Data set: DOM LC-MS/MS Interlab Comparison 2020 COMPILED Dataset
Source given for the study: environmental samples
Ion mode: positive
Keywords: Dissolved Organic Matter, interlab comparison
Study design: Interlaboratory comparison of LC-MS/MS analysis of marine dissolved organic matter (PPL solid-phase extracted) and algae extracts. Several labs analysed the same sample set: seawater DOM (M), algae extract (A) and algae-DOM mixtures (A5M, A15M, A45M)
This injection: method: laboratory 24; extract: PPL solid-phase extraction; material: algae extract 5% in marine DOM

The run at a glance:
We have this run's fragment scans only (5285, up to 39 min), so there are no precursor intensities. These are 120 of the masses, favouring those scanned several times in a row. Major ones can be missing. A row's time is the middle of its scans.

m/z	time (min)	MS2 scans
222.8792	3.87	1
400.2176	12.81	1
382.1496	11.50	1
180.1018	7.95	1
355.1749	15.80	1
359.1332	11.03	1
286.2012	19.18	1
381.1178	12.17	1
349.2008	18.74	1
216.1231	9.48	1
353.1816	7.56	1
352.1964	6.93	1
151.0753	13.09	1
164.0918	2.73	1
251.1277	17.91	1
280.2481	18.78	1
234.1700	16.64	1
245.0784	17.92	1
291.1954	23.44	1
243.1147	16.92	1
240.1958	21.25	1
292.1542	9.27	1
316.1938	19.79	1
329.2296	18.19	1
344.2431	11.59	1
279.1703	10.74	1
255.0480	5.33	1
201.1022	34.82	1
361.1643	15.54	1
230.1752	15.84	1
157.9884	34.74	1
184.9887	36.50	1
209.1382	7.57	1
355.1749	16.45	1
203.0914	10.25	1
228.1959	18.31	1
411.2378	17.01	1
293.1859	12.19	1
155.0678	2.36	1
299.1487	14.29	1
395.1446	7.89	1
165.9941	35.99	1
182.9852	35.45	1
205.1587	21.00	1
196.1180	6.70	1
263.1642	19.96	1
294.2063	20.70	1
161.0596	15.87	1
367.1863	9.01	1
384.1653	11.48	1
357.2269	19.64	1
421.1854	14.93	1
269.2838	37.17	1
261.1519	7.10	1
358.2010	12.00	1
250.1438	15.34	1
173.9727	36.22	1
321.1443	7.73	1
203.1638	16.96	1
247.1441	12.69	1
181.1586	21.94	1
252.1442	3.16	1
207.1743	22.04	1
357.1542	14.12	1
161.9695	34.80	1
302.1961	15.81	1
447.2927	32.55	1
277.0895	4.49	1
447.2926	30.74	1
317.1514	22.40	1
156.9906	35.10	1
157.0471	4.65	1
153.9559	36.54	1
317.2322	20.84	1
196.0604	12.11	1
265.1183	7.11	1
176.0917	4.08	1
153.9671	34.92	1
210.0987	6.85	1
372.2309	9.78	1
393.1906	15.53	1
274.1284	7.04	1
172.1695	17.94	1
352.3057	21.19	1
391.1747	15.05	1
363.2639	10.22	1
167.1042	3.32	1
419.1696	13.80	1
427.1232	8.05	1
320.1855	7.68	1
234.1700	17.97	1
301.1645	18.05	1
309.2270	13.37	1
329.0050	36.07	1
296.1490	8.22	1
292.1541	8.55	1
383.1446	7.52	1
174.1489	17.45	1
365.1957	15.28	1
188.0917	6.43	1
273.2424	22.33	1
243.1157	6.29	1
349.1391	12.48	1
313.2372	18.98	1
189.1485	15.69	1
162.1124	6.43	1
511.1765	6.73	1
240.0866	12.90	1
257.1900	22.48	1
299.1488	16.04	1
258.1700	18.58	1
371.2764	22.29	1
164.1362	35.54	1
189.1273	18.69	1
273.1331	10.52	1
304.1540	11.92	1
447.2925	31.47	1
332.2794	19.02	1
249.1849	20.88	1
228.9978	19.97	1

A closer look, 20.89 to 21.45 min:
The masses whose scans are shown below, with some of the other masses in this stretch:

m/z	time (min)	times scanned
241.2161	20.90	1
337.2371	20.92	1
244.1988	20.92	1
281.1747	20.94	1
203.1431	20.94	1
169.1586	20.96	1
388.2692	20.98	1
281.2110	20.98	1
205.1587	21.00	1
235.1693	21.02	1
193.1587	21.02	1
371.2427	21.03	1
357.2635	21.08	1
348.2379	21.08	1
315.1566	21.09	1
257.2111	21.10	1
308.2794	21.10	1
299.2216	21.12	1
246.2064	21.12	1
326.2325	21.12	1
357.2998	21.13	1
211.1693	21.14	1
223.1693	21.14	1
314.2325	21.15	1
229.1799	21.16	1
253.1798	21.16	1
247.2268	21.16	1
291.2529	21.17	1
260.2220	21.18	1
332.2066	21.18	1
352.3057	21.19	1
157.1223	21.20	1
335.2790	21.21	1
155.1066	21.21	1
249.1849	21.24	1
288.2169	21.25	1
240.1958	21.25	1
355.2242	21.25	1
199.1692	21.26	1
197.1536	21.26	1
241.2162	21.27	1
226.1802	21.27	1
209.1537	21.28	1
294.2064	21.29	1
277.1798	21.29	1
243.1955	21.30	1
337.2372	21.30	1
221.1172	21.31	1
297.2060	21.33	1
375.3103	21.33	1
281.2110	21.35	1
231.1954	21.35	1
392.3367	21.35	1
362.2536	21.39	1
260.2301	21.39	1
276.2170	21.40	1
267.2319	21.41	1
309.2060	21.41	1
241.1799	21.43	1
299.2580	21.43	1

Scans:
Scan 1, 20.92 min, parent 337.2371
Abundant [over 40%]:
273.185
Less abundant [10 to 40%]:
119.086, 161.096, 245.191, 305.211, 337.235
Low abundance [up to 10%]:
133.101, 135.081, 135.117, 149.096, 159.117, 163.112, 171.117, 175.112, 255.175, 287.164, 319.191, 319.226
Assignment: Ion formula C20H33O4+; adduct and structure open. Confidence 1.00.
Assigned peaks: 119.086 C9H11+; 133.101 C10H13+; 161.096 C11H13O+ (C9H20O3 lost); 245.191 C17H25O+ (C3H8O3 lost); 255.175 C18H23O+; 273.185 C18H25O2+; 305.211 C19H29O3+ (CH4O lost); 337.235 precursor

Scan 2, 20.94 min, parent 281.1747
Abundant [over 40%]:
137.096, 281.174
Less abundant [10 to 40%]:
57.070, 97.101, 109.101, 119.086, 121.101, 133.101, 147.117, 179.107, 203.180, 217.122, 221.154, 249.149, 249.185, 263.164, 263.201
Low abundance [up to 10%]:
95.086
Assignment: Ion formula C16H25O4+; adduct and structure open. Confidence 0.99.
Assigned peaks: 57.070 C4H9+; 95.086 C7H11+ (C9H14O4 lost); 97.101 C7H13+ (C9H12O4 lost); 109.101 C8H13+ (C8H12O4 lost); 119.086 C9H11+ (C7H14O4 lost); 121.101 C9H13+ (C7H12O4 lost); 133.101 C10H13+ (C6H12O4 lost); 137.096 C9H13O+ (C7H12O3 lost); 147.117 C11H15+ (C5H10O4 lost); 179.107 C11H15O2+ (C5H10O2 lost); 203.180 C15H23+ (CH2O4 lost); 217.122 C14H17O2+; 221.154 C14H21O2+ (C2H4O2 lost); 249.149 C15H21O3+ (CH4O lost); 263.164 C16H23O3+ (H2O lost); 281.174 precursor

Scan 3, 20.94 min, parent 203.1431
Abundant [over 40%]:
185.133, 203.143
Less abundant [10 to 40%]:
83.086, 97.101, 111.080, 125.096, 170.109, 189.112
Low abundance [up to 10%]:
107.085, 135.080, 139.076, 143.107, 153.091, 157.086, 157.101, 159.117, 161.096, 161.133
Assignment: Ion formula C14H19O+; adduct and structure open. Confidence 1.00.
Assigned peaks: 83.086 C6H11+ (C8H8O lost); 97.101 C7H13+ (C7H6O lost); 107.085 C8H11+ (C6H8O lost); 111.080 C7H11O+ (C7H8 lost); 125.096 C8H13O+ (C6H6 lost); 135.080 C9H11O+ (C5H8 lost); 157.101 C12H13+ (C2H6O lost); 159.117 C12H15+ (C2H4O lost); 161.096 C11H13O+ (C3H6 lost); 161.133 C12H17+ (C2H2O lost); 170.109 C13H14+•; 185.133 C14H17+ (H2O lost); 203.143 precursor

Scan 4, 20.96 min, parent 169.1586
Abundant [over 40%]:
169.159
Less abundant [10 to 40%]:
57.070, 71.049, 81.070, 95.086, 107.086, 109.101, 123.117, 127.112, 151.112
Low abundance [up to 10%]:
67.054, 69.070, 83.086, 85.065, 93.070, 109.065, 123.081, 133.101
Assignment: Ion formula C11H21O+; adduct and structure open. Possibly formed in the source. Confidence 1.00.
Assigned peaks: 57.070 C4H9+ (C7H12O lost); 67.054 C5H7+ (C6H14O lost); 69.070 C5H9+ (C6H12O lost); 71.049 C4H7O+ (C7H14 lost); 81.070 C6H9+ (C5H12O lost); 83.086 C6H11+ (C5H10O lost); 85.065 C5H9O+ (C6H12 lost); 95.086 C7H11+ (C4H10O lost); 107.086 C8H11+; 109.101 C8H13+ (C3H8O lost); 123.117 C9H15+ (C2H6O lost); 127.112 C8H15O+ (C3H6 lost); 169.159 precursor

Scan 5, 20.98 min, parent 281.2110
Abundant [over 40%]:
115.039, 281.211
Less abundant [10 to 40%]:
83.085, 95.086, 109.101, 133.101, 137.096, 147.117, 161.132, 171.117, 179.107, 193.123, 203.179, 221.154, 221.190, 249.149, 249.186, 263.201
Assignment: Ion formula C17H29O3+; adduct and structure open. Confidence 1.00.
Assigned peaks: 83.085 C6H11+ (C11H18O3 lost); 95.086 C7H11+ (C10H18O3 lost); 109.101 C8H13+ (C9H16O3 lost); 115.039 C5H7O3+ (C12H22 lost); 133.101 C10H13+ (C7H16O3 lost); 137.096 C9H13O+ (C8H16O2 lost); 147.117 C11H15+ (C6H14O3 lost); 161.132 C12H17+ (C5H12O3 lost); 179.107 C11H15O2+ (C6H14O lost); 193.123 C12H17O2+ (C5H12O lost); 203.179 C15H23+ (C2H6O3 lost); 221.154 C14H21O2+ (C3H8O lost); 221.190 C15H25O+ (C2H4O2 lost); 249.186 C16H25O2+ (CH4O lost); 263.201 C17H27O2+ (H2O lost); 281.211 precursor

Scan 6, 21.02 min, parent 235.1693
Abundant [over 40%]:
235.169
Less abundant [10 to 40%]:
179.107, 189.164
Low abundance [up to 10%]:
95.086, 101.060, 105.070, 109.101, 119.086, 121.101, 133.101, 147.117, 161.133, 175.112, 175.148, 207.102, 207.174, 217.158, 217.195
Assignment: Ion formula C15H23O2+; adduct and structure open. Confidence 1.00.
Assigned peaks: 95.086 C7H11+ (C8H12O2 lost); 101.060 C5H9O2+ (C10H14 lost); 105.070 C8H9+ (C7H14O2 lost); 109.101 C8H13+ (C7H10O2 lost); 119.086 C9H11+ (C6H12O2 lost); 121.101 C9H13+ (C6H10O2 lost); 133.101 C10H13+ (C5H10O2 lost); 147.117 C11H15+ (C4H8O2 lost); 161.133 C12H17+ (C3H6O2 lost); 175.112 C12H15O+ (C3H8O lost); 175.148 C13H19+ (C2H4O2 lost); 179.107 C11H15O2+ (C4H8 lost); 189.164 C14H21+ (CH2O2 lost); 207.174 C14H23O+ (CO lost); 217.158 C15H21O+ (H2O lost); 235.169 precursor

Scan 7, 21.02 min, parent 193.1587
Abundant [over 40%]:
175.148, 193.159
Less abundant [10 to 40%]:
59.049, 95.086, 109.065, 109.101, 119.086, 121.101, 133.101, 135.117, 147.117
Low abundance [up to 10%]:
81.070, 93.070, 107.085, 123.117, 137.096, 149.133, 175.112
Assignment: Ion formula C13H21O+; adduct and structure open. Confidence 1.00.
Assigned peaks: 59.049 C3H7O+ (C10H14 lost); 81.070 C6H9+ (C7H12O lost); 93.070 C7H9+ (C6H12O lost); 95.086 C7H11+ (C6H10O lost); 107.085 C8H11+ (C5H10O lost); 109.065 C7H9O+ (C6H12 lost); 109.101 C8H13+ (C5H8O lost); 119.086 C9H11+ (C4H10O lost); 121.101 C9H13+ (C4H8O lost); 123.117 C9H15+ (C4H6O lost); 133.101 C10H13+ (C3H8O lost); 135.117 C10H15+ (C3H6O lost); 137.096 C9H13O+ (C4H8 lost); 147.117 C11H15+ (C2H6O lost); 149.133 C11H17+ (C2H4O lost); 175.148 C13H19+ (H2O lost); 193.159 precursor

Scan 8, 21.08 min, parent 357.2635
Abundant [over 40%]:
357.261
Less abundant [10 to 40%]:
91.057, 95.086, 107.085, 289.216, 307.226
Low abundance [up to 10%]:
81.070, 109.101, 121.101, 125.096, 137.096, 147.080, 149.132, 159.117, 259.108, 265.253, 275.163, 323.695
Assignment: Fragments with one fitting formula: 137.096 C9H13O+, 125.096 C8H13O+, 121.101 C9H13+, 109.101 C8H13+, 107.085 C8H11+, 95.086 C7H11+, 81.070 C6H9+. No confident formula. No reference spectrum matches.

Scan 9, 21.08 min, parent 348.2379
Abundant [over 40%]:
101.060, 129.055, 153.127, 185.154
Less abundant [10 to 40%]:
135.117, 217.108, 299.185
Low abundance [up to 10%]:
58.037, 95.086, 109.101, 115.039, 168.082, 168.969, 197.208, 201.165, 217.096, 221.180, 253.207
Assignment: Tentatively 6-(5-hexoxy-5-oxopentanoyl)oxyhexanoic acid, CCCCCCOC(=O)CCCC(=O)OCCCCCC(=O)O or a related isomer (C17H30O6, [M+NH4]+). Confidence 0.52. Likely class: Fatty Acyls.
Assigned peaks: 95.086 C7H11+; 101.060 C5H9O2+; 109.101 C8H13+; 115.039 C5H7O3+; 129.055 C6H9O3+; 135.117 C10H15+; 153.127 C10H17O+ (C7H17NO5 lost); 168.082 C12H10N+; 185.154 C11H21O2+ (C6H13NO4 lost); 201.165 C15H21+; 217.108 C10H17O5+ (C7H17NO lost); 299.185 C16H27O5+

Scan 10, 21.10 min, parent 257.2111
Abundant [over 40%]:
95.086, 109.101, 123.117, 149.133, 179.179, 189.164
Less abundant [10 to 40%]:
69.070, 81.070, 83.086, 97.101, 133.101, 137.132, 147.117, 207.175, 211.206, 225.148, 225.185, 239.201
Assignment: Ion formula C15H29O3+; adduct and structure open. Confidence 1.00.
Assigned peaks: 69.070 C5H9+ (C10H20O3 lost); 81.070 C6H9+ (C9H20O3 lost); 83.086 C6H11+ (C9H18O3 lost); 95.086 C7H11+ (C8H18O3 lost); 97.101 C7H13+ (C8H16O3 lost); 109.101 C8H13+ (C7H16O3 lost); 123.117 C9H15+ (C6H14O3 lost); 133.101 C10H13+; 137.132 C10H17+ (C5H12O3 lost); 179.179 C13H23+ (C2H6O3 lost); 189.164 C14H21+; 207.175 C14H23O+; 211.206 C14H27O+ (CH2O2 lost); 225.185 C14H25O2+ (CH4O lost); 239.201 C15H27O2+ (H2O lost)

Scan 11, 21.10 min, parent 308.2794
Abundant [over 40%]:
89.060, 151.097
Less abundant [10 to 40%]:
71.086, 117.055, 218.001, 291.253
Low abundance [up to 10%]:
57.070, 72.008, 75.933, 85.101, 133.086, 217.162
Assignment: Ion C16H38NO4+, likely [M+NH4]+ of C16H34O4; structure open. Confidence 0.96. Likely class: Organooxygen compounds.
Structure candidates for C16H34O4 [M+NH4]+, most likely first: 2-[2-(2-decoxyethoxy)ethoxy]ethanol, CCCCCCCCCCOCCOCCOCCO 46%; 2-[2-(2-decan-2-yloxyethoxy)ethoxy]ethanol, CCCCCCCCC(C)OCCOCCOCCO 14%; not listed 40%
Assigned peaks: 57.070 C4H9+; 71.086 C5H11+; 85.101 C6H13+; 117.055 C5H9O3+; 151.097 C6H15O4+ (C10H23N lost); 291.253 C16H35O4+ (NH3 lost)

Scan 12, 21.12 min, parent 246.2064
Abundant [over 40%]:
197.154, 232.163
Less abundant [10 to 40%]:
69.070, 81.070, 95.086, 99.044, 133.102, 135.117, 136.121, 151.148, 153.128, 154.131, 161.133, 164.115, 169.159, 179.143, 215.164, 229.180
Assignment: Ion C13H28NO3+, likely [M+NH4]+ of C13H24O3; structure open. Confidence 0.98.
Assigned peaks: 69.070 C5H9+ (C8H19NO3 lost); 81.070 C6H9+; 95.086 C7H11+; 99.044 C5H7O2+; 133.102 C10H13+; 135.117 C10H15+; 151.148 C11H19+; 153.128 C10H17O+; 161.133 C12H17+; 169.159 C11H21O+ (C2H7NO2 lost); 179.143 C12H19O+; 197.154 C12H21O2+; 215.164 C12H23O3+ (CH5N lost); 229.180 C13H25O3+ (NH3 lost)

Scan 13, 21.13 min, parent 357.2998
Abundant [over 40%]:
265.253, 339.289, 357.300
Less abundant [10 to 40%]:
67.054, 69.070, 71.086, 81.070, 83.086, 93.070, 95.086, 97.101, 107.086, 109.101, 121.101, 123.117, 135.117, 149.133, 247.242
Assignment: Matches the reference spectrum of MG 18:1: C21H40O4, ion [M+H]+. Compound class: monoacylglycerol.
Assigned peaks: 67.054 C5H7+; 69.070 C5H9+; 71.086 C5H11+; 81.070 C6H9+; 83.086 C6H11+; 93.070 C7H9+; 95.086 C7H11+; 97.101 C7H13+; 107.086 C8H11+; 109.101 C8H13+; 121.101 C9H13+; 123.117 C9H15+; 135.117 C10H15+; 149.133 C11H17+; 247.242 C18H31+; 265.253 C18H33O+ (C3H8O3 lost); 339.289 C21H39O3+ (H2O lost); 357.300 precursor

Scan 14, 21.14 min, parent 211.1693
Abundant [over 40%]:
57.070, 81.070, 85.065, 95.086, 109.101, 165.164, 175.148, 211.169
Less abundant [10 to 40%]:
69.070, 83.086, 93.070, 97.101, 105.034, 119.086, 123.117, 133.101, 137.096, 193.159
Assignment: Ion formula C13H23O2+; adduct and structure open. Confidence 1.00.
Assigned peaks: 57.070 C4H9+ (C9H14O2 lost); 69.070 C5H9+ (C8H14O2 lost); 81.070 C6H9+ (C7H14O2 lost); 83.086 C6H11+ (C7H12O2 lost); 85.065 C5H9O+ (C8H14O lost); 93.070 C7H9+ (C6H14O2 lost); 95.086 C7H11+ (C6H12O2 lost); 97.101 C7H13+ (C6H10O2 lost); 109.101 C8H13+ (C5H10O2 lost); 123.117 C9H15+ (C4H8O2 lost); 133.101 C10H13+; 137.096 C9H13O+ (C4H10O lost); 165.164 C12H21+ (CH2O2 lost); 175.148 C13H19+ (2 H2O lost); 193.159 C13H21O+ (H2O lost); 211.169 precursor

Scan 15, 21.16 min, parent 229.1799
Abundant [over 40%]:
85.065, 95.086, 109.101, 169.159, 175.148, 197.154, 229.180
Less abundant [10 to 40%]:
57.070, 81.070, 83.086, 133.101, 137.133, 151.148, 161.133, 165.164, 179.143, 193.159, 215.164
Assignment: Ion formula C13H25O3+; adduct and structure open. Confidence 1.00.
Assigned peaks: 57.070 C4H9+ (C9H16O3 lost); 81.070 C6H9+ (C7H16O3 lost); 83.086 C6H11+ (C7H14O3 lost); 85.065 C5H9O+ (C8H16O2 lost); 95.086 C7H11+ (C6H14O3 lost); 109.101 C8H13+ (C5H12O3 lost); 133.101 C10H13+; 137.133 C10H17+ (C3H8O3 lost); 151.148 C11H19+ (C2H6O3 lost); 161.133 C12H17+; 165.164 C12H21+ (CH2O2 + H2O lost); 169.159 C11H21O+ (C2H4O2 lost); 175.148 C13H19+ (3 H2O lost); 179.143 C12H19O+; 193.159 C13H21O+ (2 H2O lost); 197.154 C12H21O2+ (CH4O lost); 215.164 C12H23O3+ (CH2 lost); 229.180 precursor

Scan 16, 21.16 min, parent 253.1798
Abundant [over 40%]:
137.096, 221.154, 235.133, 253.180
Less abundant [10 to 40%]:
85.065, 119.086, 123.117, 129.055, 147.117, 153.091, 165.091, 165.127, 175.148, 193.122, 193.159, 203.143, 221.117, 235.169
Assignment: Ion formula C15H25O3+; adduct and structure open. Confidence 1.00.
Assigned peaks: 85.065 C5H9O+ (C10H16O2 lost); 119.086 C9H11+ (C6H14O3 lost); 123.117 C9H15+ (C6H10O3 lost); 129.055 C6H9O3+ (C9H16 lost); 137.096 C9H13O+ (C6H12O2 lost); 147.117 C11H15+ (C4H10O3 lost); 153.091 C9H13O2+ (C6H12O lost); 165.091 C10H13O2+ (C5H12O lost); 165.127 C11H17O+ (C4H8O2 lost); 175.148 C13H19+ (C2H6O3 lost); 193.122 C12H17O2+ (C3H8O lost); 193.159 C13H21O+ (C2H4O2 lost); 203.143 C14H19O+; 221.154 C14H21O2+ (CH4O lost); 235.169 C15H23O2+ (H2O lost); 253.180 precursor

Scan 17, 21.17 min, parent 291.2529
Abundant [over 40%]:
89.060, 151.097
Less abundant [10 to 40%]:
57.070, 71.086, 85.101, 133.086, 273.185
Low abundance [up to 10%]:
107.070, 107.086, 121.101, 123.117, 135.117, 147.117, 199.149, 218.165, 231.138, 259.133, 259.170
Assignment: Appears at about the same time as scan 11, and together they fit one molecule, C16H34O4, as [M+NH4]+ there and [M+H]+ here. Tentatively 2-[2-(2-decoxyethoxy)ethoxy]ethanol, CCCCCCCCCCOCCOCCOCCO or a related isomer (C16H34O4, [M+H]+). Confidence 0.68. Likely class: Organooxygen compounds.
Assigned peaks: 57.070 C4H9+; 71.086 C5H11+; 85.101 C6H13+; 107.070 C4H11O3+ (C12H24O lost); 107.086 C8H11+; 121.101 C9H13+; 123.117 C9H15+; 135.117 C10H15+; 147.117 C11H15+; 151.097 C6H15O4+ (C10H20 lost)

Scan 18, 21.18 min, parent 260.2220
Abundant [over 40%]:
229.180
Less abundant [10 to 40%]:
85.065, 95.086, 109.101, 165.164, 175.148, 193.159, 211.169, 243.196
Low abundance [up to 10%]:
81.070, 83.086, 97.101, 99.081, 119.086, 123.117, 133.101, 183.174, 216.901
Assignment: Ion formula C14H30NO3+; adduct and structure open. Confidence 1.00. Likely class: Fatty Acyls.
Assigned peaks: 81.070 C6H9+; 83.086 C6H11+ (C8H19NO3 lost); 85.065 C5H9O+ (C9H21NO2 lost); 95.086 C7H11+; 109.101 C8H13+; 133.101 C10H13+; 165.164 C12H21+; 175.148 C13H19+; 183.174 C12H23O+ (C2H7NO2 lost); 193.159 C13H21O+; 211.169 C13H23O2+; 229.180 C13H25O3+ (CH5N lost); 243.196 C14H27O3+ (NH3 lost)

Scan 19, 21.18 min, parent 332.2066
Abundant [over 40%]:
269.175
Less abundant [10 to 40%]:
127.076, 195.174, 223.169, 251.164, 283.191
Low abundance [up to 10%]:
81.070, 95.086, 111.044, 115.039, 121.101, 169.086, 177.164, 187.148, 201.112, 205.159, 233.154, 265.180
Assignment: Ion formula C16H30NO6+; adduct and structure open. Confidence 0.99.
Assigned peaks: 111.044 C6H7O2+; 127.076 C7H11O2+; 177.164 C13H21+ (C3H9NO6 lost); 187.148 C14H19+; 195.174 C13H23O+ (C3H7NO5 lost); 201.112 C10H17O4+ (C6H13NO2 lost); 223.169 C14H23O2+ (C2H7NO4 lost); 251.164 C15H23O3+; 269.175 C15H25O4+ (CH5NO2 lost)

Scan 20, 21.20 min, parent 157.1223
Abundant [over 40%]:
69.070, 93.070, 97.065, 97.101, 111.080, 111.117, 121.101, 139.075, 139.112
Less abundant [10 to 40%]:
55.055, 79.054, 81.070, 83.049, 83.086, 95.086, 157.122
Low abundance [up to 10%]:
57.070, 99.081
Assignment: Ion C9H17O2+, likely [M+H]+ of C9H16O2; structure open. Confidence 0.94. Likely class: Lactones.
Structure candidates for C9H16O2 [M+H]+, most likely first: Hept-trans-2-en-1-yl acetate, CCCCC=CCOC(C)=O 3%; hex-2-en-1-yl propanoate, CCCC=CCOC(=O)CC 3%; Delta-nonalactone, CCCCC1CCCC(=O)O1 3%; Allyl hexanoate, C=CCOC(=O)CCCCC 3%; not listed 88%
Assigned peaks: 55.055 C4H7+ (C5H10O2 lost); 57.070 C4H9+ (C5H8O2 lost); 69.070 C5H9+ (C4H8O2 lost); 79.054 C6H7+; 81.070 C6H9+ (C3H8O2 lost); 83.049 C5H7O+ (C4H10O lost); 83.086 C6H11+ (C3H6O2 lost); 93.070 C7H9+; 95.086 C7H11+ (C2H6O2 lost); 97.065 C6H9O+ (C3H8O lost); 97.101 C7H13+ (C2H4O2 lost); 99.081 C6H11O+ (C3H6O lost); 111.080 C7H11O+ (C2H6O lost); 111.117 C8H15+ (CH2O2 lost); 121.101 C9H13+ (2 H2O lost); 139.112 C9H15O+ (H2O lost); 157.122 precursor

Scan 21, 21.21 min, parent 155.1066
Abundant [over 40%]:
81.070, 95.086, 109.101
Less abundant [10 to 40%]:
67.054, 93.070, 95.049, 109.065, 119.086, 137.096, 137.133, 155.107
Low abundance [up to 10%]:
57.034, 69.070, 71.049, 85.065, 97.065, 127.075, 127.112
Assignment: Ion C9H15O2+, likely [M+H]+ of C9H14O2; structure open. Confidence 0.82.
Structure candidates for C9H14O2 [M+H]+, most likely first: 5-pent-1-enyloxolan-2-one, CCCC=CC1CCC(=O)O1 18%; not listed 82%
Assigned peaks: 57.034 C3H5O+ (C6H10O lost); 67.054 C5H7+ (C4H8O2 lost); 69.070 C5H9+ (C4H6O2 lost); 71.049 C4H7O+ (C5H8O lost); 81.070 C6H9+ (C3H6O2 lost); 85.065 C5H9O+ (C4H6O lost); 93.070 C7H9+ (C2H6O2 lost); 95.049 C6H7O+ (C3H8O lost); 95.086 C7H11+ (C2H4O2 lost); 97.065 C6H9O+ (C3H6O lost); 109.065 C7H9O+ (C2H6O lost); 109.101 C8H13+ (CH2O2 lost); 119.086 C9H11+ (2 H2O lost); 127.075 C7H11O2+ (C2H4 lost); 127.112 C8H15O+ (CO lost); 137.096 C9H13O+ (H2O lost); 155.107 precursor

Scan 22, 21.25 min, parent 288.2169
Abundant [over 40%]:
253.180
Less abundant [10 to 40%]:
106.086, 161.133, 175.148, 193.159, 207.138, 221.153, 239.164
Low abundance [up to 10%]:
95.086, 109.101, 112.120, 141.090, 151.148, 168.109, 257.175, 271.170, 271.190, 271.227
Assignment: Ion formula C15H30NO4+; adduct and structure open. Confidence 1.00.
Assigned peaks: 95.086 C7H11+ (C8H19NO4 lost); 109.101 C8H13+ (C7H17NO4 lost); 141.090 C8H13O2+ (C7H17NO2 lost); 151.148 C11H19+ (C4H11NO4 lost); 161.133 C12H17+; 175.148 C13H19+; 193.159 C13H21O+; 207.138 C13H19O2+; 221.153 C14H21O2+; 239.164 C14H23O3+; 253.180 C15H25O3+ (H2O + NH3 lost); 257.175 C14H25O4+ (CH5N lost); 271.190 C15H27O4+ (NH3 lost)

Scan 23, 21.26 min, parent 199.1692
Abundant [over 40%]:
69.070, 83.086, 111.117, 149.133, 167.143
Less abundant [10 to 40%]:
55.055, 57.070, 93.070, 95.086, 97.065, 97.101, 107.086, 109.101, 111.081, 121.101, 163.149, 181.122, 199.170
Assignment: Ion C12H23O2+, likely [M+H]+ of C12H22O2; structure open. Confidence 0.71.
Assigned peaks: 55.055 C4H7+ (C8H16O2 lost); 57.070 C4H9+ (C8H14O2 lost); 69.070 C5H9+ (C7H14O2 lost); 83.086 C6H11+ (C6H12O2 lost); 93.070 C7H9+; 95.086 C7H11+ (C5H12O2 lost); 97.065 C6H9O+ (C6H14O lost); 97.101 C7H13+ (C5H10O2 lost); 107.086 C8H11+; 109.101 C8H13+ (C4H10O2 lost); 111.081 C7H11O+ (C5H12O lost); 111.117 C8H15+ (C4H8O2 lost); 121.101 C9H13+; 149.133 C11H17+; 163.149 C12H19+ (2 H2O lost); 167.143 C11H19O+ (CH4O lost); 199.170 precursor

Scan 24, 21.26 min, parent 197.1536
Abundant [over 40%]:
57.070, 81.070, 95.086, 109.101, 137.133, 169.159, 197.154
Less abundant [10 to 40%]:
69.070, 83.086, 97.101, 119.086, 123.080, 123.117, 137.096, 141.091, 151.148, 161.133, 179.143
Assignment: Ion formula C12H21O2+; adduct and structure open. Confidence 1.00.
Assigned peaks: 57.070 C4H9+ (C8H12O2 lost); 69.070 C5H9+ (C7H12O2 lost); 81.070 C6H9+ (C6H12O2 lost); 83.086 C6H11+ (C6H10O2 lost); 95.086 C7H11+ (C5H10O2 lost); 97.101 C7H13+ (C5H8O2 lost); 109.101 C8H13+ (C4H8O2 lost); 119.086 C9H11+; 123.080 C8H11O+ (C4H10O lost); 123.117 C9H15+ (C3H6O2 lost); 137.096 C9H13O+ (C3H8O lost); 137.133 C10H17+ (C2H4O2 lost); 141.091 C8H13O2+ (C4H8 lost); 151.148 C11H19+ (CH2O2 lost); 161.133 C12H17+ (2 H2O lost); 169.159 C11H21O+ (CO lost); 179.143 C12H19O+ (H2O lost); 197.154 precursor

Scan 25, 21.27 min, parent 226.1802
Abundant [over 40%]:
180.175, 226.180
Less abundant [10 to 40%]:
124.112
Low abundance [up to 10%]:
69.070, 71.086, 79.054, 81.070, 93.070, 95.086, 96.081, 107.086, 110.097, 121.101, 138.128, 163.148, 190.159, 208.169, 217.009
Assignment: Ion formula C13H24NO2+; adduct and structure open. Possibly formed in the source. Confidence 1.00.
Assigned peaks: 81.070 C6H9+ (C7H15NO2 lost); 95.086 C7H11+ (C6H13NO2 lost); 107.086 C8H11+ (C5H13NO2 lost); 110.097 C7H12N+ (C6H12O2 lost); 121.101 C9H13+ (C4H11NO2 lost); 124.112 C8H14N+ (C5H10O2 lost); 138.128 C9H16N+ (C4H8O2 lost); 163.148 C12H19+ (CH5NO2 lost); 180.175 C12H22N+ (CH2O2 lost); 190.159 C13H20N+ (2 H2O lost); 226.180 precursor

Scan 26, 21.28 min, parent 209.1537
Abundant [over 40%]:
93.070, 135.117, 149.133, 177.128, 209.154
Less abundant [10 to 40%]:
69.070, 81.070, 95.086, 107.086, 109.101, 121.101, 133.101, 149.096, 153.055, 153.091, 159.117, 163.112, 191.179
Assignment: Ion formula C13H21O2+; adduct and structure open. Possibly formed in the source. Confidence 1.00.
Assigned peaks: 69.070 C5H9+ (C8H12O2 lost); 81.070 C6H9+ (C7H12O2 lost); 93.070 C7H9+ (C6H12O2 lost); 95.086 C7H11+ (C6H10O2 lost); 107.086 C8H11+ (C5H10O2 lost); 109.101 C8H13+ (C5H8O2 lost); 121.101 C9H13+ (C4H8O2 lost); 133.101 C10H13+ (C3H8O2 lost); 135.117 C10H15+ (C3H6O2 lost); 149.096 C10H13O+ (C3H8O lost); 149.133 C11H17+ (C2H4O2 lost); 153.091 C9H13O2+ (C4H8 lost); 159.117 C12H15+; 163.112 C11H15O+ (C2H6O lost); 177.128 C12H17O+ (CH4O lost); 209.154 precursor

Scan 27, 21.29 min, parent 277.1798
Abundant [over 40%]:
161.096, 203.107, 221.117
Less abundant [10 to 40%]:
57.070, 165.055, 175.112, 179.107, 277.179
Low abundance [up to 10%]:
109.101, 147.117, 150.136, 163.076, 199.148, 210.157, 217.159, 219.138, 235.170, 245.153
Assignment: Ion formula C17H25O3+; adduct and structure open. Confidence 1.00.
Assigned peaks: 57.070 C4H9+; 161.096 C11H13O+ (C6H12O2 lost); 165.055 C9H9O3+ (C8H16 lost); 175.112 C12H15O+ (C5H10O2 lost); 179.107 C11H15O2+ (C6H10O lost); 203.107 C13H15O2+ (C4H10O lost); 217.159 C15H21O+ (C2H4O2 lost); 219.138 C14H19O2+ (C3H6O lost); 221.117 C13H17O3+ (C4H8 lost); 245.153 C16H21O2+ (CH4O lost); 277.179 precursor

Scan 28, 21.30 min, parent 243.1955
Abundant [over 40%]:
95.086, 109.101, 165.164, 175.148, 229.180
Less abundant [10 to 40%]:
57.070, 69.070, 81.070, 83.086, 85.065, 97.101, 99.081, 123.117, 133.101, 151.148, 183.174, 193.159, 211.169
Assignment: Ion formula C14H27O3+; adduct and structure open. Confidence 1.00.
Assigned peaks: 57.070 C4H9+ (C10H18O3 lost); 69.070 C5H9+ (C9H18O3 lost); 81.070 C6H9+ (C8H18O3 lost); 83.086 C6H11+ (C8H16O3 lost); 85.065 C5H9O+ (C9H18O2 lost); 95.086 C7H11+ (C7H16O3 lost); 97.101 C7H13+ (C7H14O3 lost); 99.081 C6H11O+ (C8H16O2 lost); 109.101 C8H13+ (C6H14O3 lost); 123.117 C9H15+ (C5H12O3 lost); 133.101 C10H13+; 151.148 C11H19+ (C3H8O3 lost); 165.164 C12H21+ (C2H6O3 lost); 175.148 C13H19+; 183.174 C12H23O+ (C2H4O2 lost); 193.159 C13H21O+; 211.169 C13H23O2+ (CH4O lost); 229.180 C13H25O3+ (CH2 lost)

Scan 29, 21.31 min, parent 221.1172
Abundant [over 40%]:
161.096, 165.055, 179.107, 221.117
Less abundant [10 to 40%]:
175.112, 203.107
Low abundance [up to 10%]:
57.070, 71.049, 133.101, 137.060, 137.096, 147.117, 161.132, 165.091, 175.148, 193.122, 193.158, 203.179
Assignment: Ion formula C13H17O3+; adduct and structure open. Confidence 1.00.
Assigned peaks: 57.070 C4H9+ (C9H8O3 lost); 133.101 C10H13+ (C3H4O3 lost); 137.060 C8H9O2+ (C5H8O lost); 161.096 C11H13O+ (C2H4O2 lost); 165.055 C9H9O3+ (C4H8 lost); 175.112 C12H15O+ (CH2O2 lost); 179.107 C11H15O2+ (C2H2O lost); 193.122 C12H17O2+ (CO lost); 203.107 C13H15O2+ (H2O lost); 221.117 precursor

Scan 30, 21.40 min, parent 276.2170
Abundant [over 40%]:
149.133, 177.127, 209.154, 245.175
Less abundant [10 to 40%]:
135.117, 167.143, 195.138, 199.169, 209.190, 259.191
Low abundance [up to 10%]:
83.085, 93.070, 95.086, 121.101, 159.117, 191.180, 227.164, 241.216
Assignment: Ion C14H30NO4+, likely [M+NH4]+ of C14H26O4; structure open. Confidence 0.99. Likely class: Fatty Acyls.
Assigned peaks: 83.085 C6H11+ (C8H19NO4 lost); 93.070 C7H9+; 95.086 C7H11+; 121.101 C9H13+; 135.117 C10H15+; 149.133 C11H17+; 159.117 C12H15+; 167.143 C11H19O+; 177.127 C12H17O+; 195.138 C12H19O2+; 199.169 C12H23O2+ (C2H7NO2 lost); 209.154 C13H21O2+; 227.164 C13H23O3+; 245.175 C13H25O4+ (CH5N lost); 259.191 C14H27O4+ (NH3 lost)

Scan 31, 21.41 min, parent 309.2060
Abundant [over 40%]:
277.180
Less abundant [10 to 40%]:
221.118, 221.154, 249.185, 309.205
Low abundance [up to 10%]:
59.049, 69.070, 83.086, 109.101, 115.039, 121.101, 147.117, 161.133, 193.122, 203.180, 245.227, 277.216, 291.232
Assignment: Ion C18H29O4+, likely [M+H]+ of C18H28O4; structure open. Confidence 0.84.
Assigned peaks: 59.049 C3H7O+; 69.070 C5H9+; 83.086 C6H11+; 109.101 C8H13+; 115.039 C5H7O3+ (C13H22O lost); 121.101 C9H13+ (C9H16O4 lost); 147.117 C11H15+ (C7H14O4 lost); 161.133 C12H17+ (C6H12O4 lost); 193.122 C12H17O2+ (C6H12O2 lost); 203.180 C15H23+ (C3H6O4 lost); 221.118 C13H17O3+ (C5H12O lost); 221.154 C14H21O2+ (C4H8O2 lost); 249.185 C16H25O2+ (C2H4O2 lost); 277.180 C17H25O3+ (CH4O lost); 309.205 precursor

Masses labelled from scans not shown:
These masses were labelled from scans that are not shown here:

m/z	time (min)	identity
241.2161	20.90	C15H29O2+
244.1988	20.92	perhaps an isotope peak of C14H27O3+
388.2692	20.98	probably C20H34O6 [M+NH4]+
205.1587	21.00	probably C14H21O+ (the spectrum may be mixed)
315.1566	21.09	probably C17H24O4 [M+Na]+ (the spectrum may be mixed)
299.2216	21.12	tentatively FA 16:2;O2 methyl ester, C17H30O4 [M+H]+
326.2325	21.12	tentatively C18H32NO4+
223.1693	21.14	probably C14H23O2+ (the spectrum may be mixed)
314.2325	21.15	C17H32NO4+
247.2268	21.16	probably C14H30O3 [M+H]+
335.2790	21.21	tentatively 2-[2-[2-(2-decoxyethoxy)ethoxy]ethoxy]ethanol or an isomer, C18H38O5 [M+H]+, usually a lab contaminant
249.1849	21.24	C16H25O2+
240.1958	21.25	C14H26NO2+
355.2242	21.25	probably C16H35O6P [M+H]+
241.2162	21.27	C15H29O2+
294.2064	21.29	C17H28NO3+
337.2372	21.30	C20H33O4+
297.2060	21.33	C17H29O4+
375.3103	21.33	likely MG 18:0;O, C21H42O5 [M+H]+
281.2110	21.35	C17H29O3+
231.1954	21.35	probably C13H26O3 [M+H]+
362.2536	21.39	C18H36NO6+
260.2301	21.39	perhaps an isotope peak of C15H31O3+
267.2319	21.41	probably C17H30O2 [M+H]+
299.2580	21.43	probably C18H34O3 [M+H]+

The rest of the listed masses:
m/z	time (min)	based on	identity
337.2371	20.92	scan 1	C20H33O4+
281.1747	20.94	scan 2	C16H25O4+
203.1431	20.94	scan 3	C14H19O+
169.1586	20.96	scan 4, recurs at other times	C11H21O+ (perhaps background, or a peak's tail)
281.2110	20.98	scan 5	C17H29O3+
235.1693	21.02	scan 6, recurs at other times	C15H23O2+ (perhaps background, or a peak's tail)
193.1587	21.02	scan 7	C13H21O+
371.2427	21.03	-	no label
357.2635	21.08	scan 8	no label
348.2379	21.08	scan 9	tentatively 6-(5-hexoxy-5-oxopentanoyl)oxyhexanoic acid or an isomer, C17H30O6 [M+NH4]+, usually a lab contaminant
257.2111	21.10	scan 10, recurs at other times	C15H29O3+ (perhaps background, or a peak's tail)
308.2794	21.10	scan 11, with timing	probably [M+NH4]+ of the molecule that gives 291.2529 (tentatively 2-[2-(2-decoxyethoxy)ethoxy]ethanol or an isomer), usually a lab contaminant
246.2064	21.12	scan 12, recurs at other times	probably C13H24O3 [M+NH4]+ (perhaps background, or a peak's tail)
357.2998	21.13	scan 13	putatively MG 18:1, C21H40O4 [M+H]+
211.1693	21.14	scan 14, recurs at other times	C13H23O2+ (perhaps background, or a peak's tail)
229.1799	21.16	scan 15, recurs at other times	C13H25O3+ (perhaps background, or a peak's tail)
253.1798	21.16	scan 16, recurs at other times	C15H25O3+ (perhaps background, or a peak's tail)
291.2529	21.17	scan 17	tentatively 2-[2-(2-decoxyethoxy)ethoxy]ethanol or an isomer, C16H34O4 [M+H]+, usually a lab contaminant
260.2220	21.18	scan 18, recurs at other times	C14H30NO3+ (perhaps background, or a peak's tail)
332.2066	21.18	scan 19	C16H30NO6+
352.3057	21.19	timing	probably [M+NH4]+ of the molecule that gives 335.2790 (C18H38O5), usually a lab contaminant
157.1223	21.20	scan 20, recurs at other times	probably C9H16O2 [M+H]+ (perhaps background, or a peak's tail)
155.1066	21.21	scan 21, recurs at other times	probably C9H14O2 [M+H]+ (perhaps background, or a peak's tail)
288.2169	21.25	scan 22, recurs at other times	C15H30NO4+ (perhaps background, or a peak's tail)
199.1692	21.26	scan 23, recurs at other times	probably C12H22O2 [M+H]+ (perhaps background, or a peak's tail)
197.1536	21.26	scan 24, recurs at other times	C12H21O2+ (perhaps background, or a peak's tail)
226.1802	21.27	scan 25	C13H24NO2+
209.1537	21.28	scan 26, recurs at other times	C13H21O2+ (perhaps background, or a peak's tail)
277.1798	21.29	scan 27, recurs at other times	C17H25O3+ (perhaps background, or a peak's tail)
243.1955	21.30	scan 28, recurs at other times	C14H27O3+ (perhaps background, or a peak's tail)
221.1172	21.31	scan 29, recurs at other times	C13H17O3+ (perhaps background, or a peak's tail)
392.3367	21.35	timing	probably [M+NH4]+ of the molecule that gives 375.3103 (likely MG 18:0;O)
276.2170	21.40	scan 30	probably C14H26O4 [M+NH4]+
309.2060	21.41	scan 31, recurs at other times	probably C18H28O4 [M+H]+ (perhaps background, or a peak's tail)
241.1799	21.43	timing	probably [M+H-H2O]+ of the molecule that gives 276.2170 (C14H26O4)

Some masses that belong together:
- At 21.17 min, 2 masses probably come from one molecule, tentatively 2-[2-(2-decoxyethoxy)ethoxy]ethanol or an isomer (C16H34O4), usually a lab contaminant: 291.2529 [M+H]+ and 308.2794 [M+NH4]+.
- At 21.21 min, 2 masses probably come from one molecule, tentatively 2-[2-[2-(2-decoxyethoxy)ethoxy]ethoxy]ethanol or an isomer (C18H38O5), usually a lab contaminant: 335.2790 [M+H]+ and 352.3057 [M+NH4]+.
- At 21.33 min, 2 masses probably come from one molecule, likely MG 18:0;O (C21H42O5): 375.3103 [M+H]+ and 392.3367 [M+NH4]+.
- At 21.40 min, 2 masses probably come from one molecule, C14H26O4: 276.2170 [M+NH4]+ and 241.1799 [M+H-H2O]+.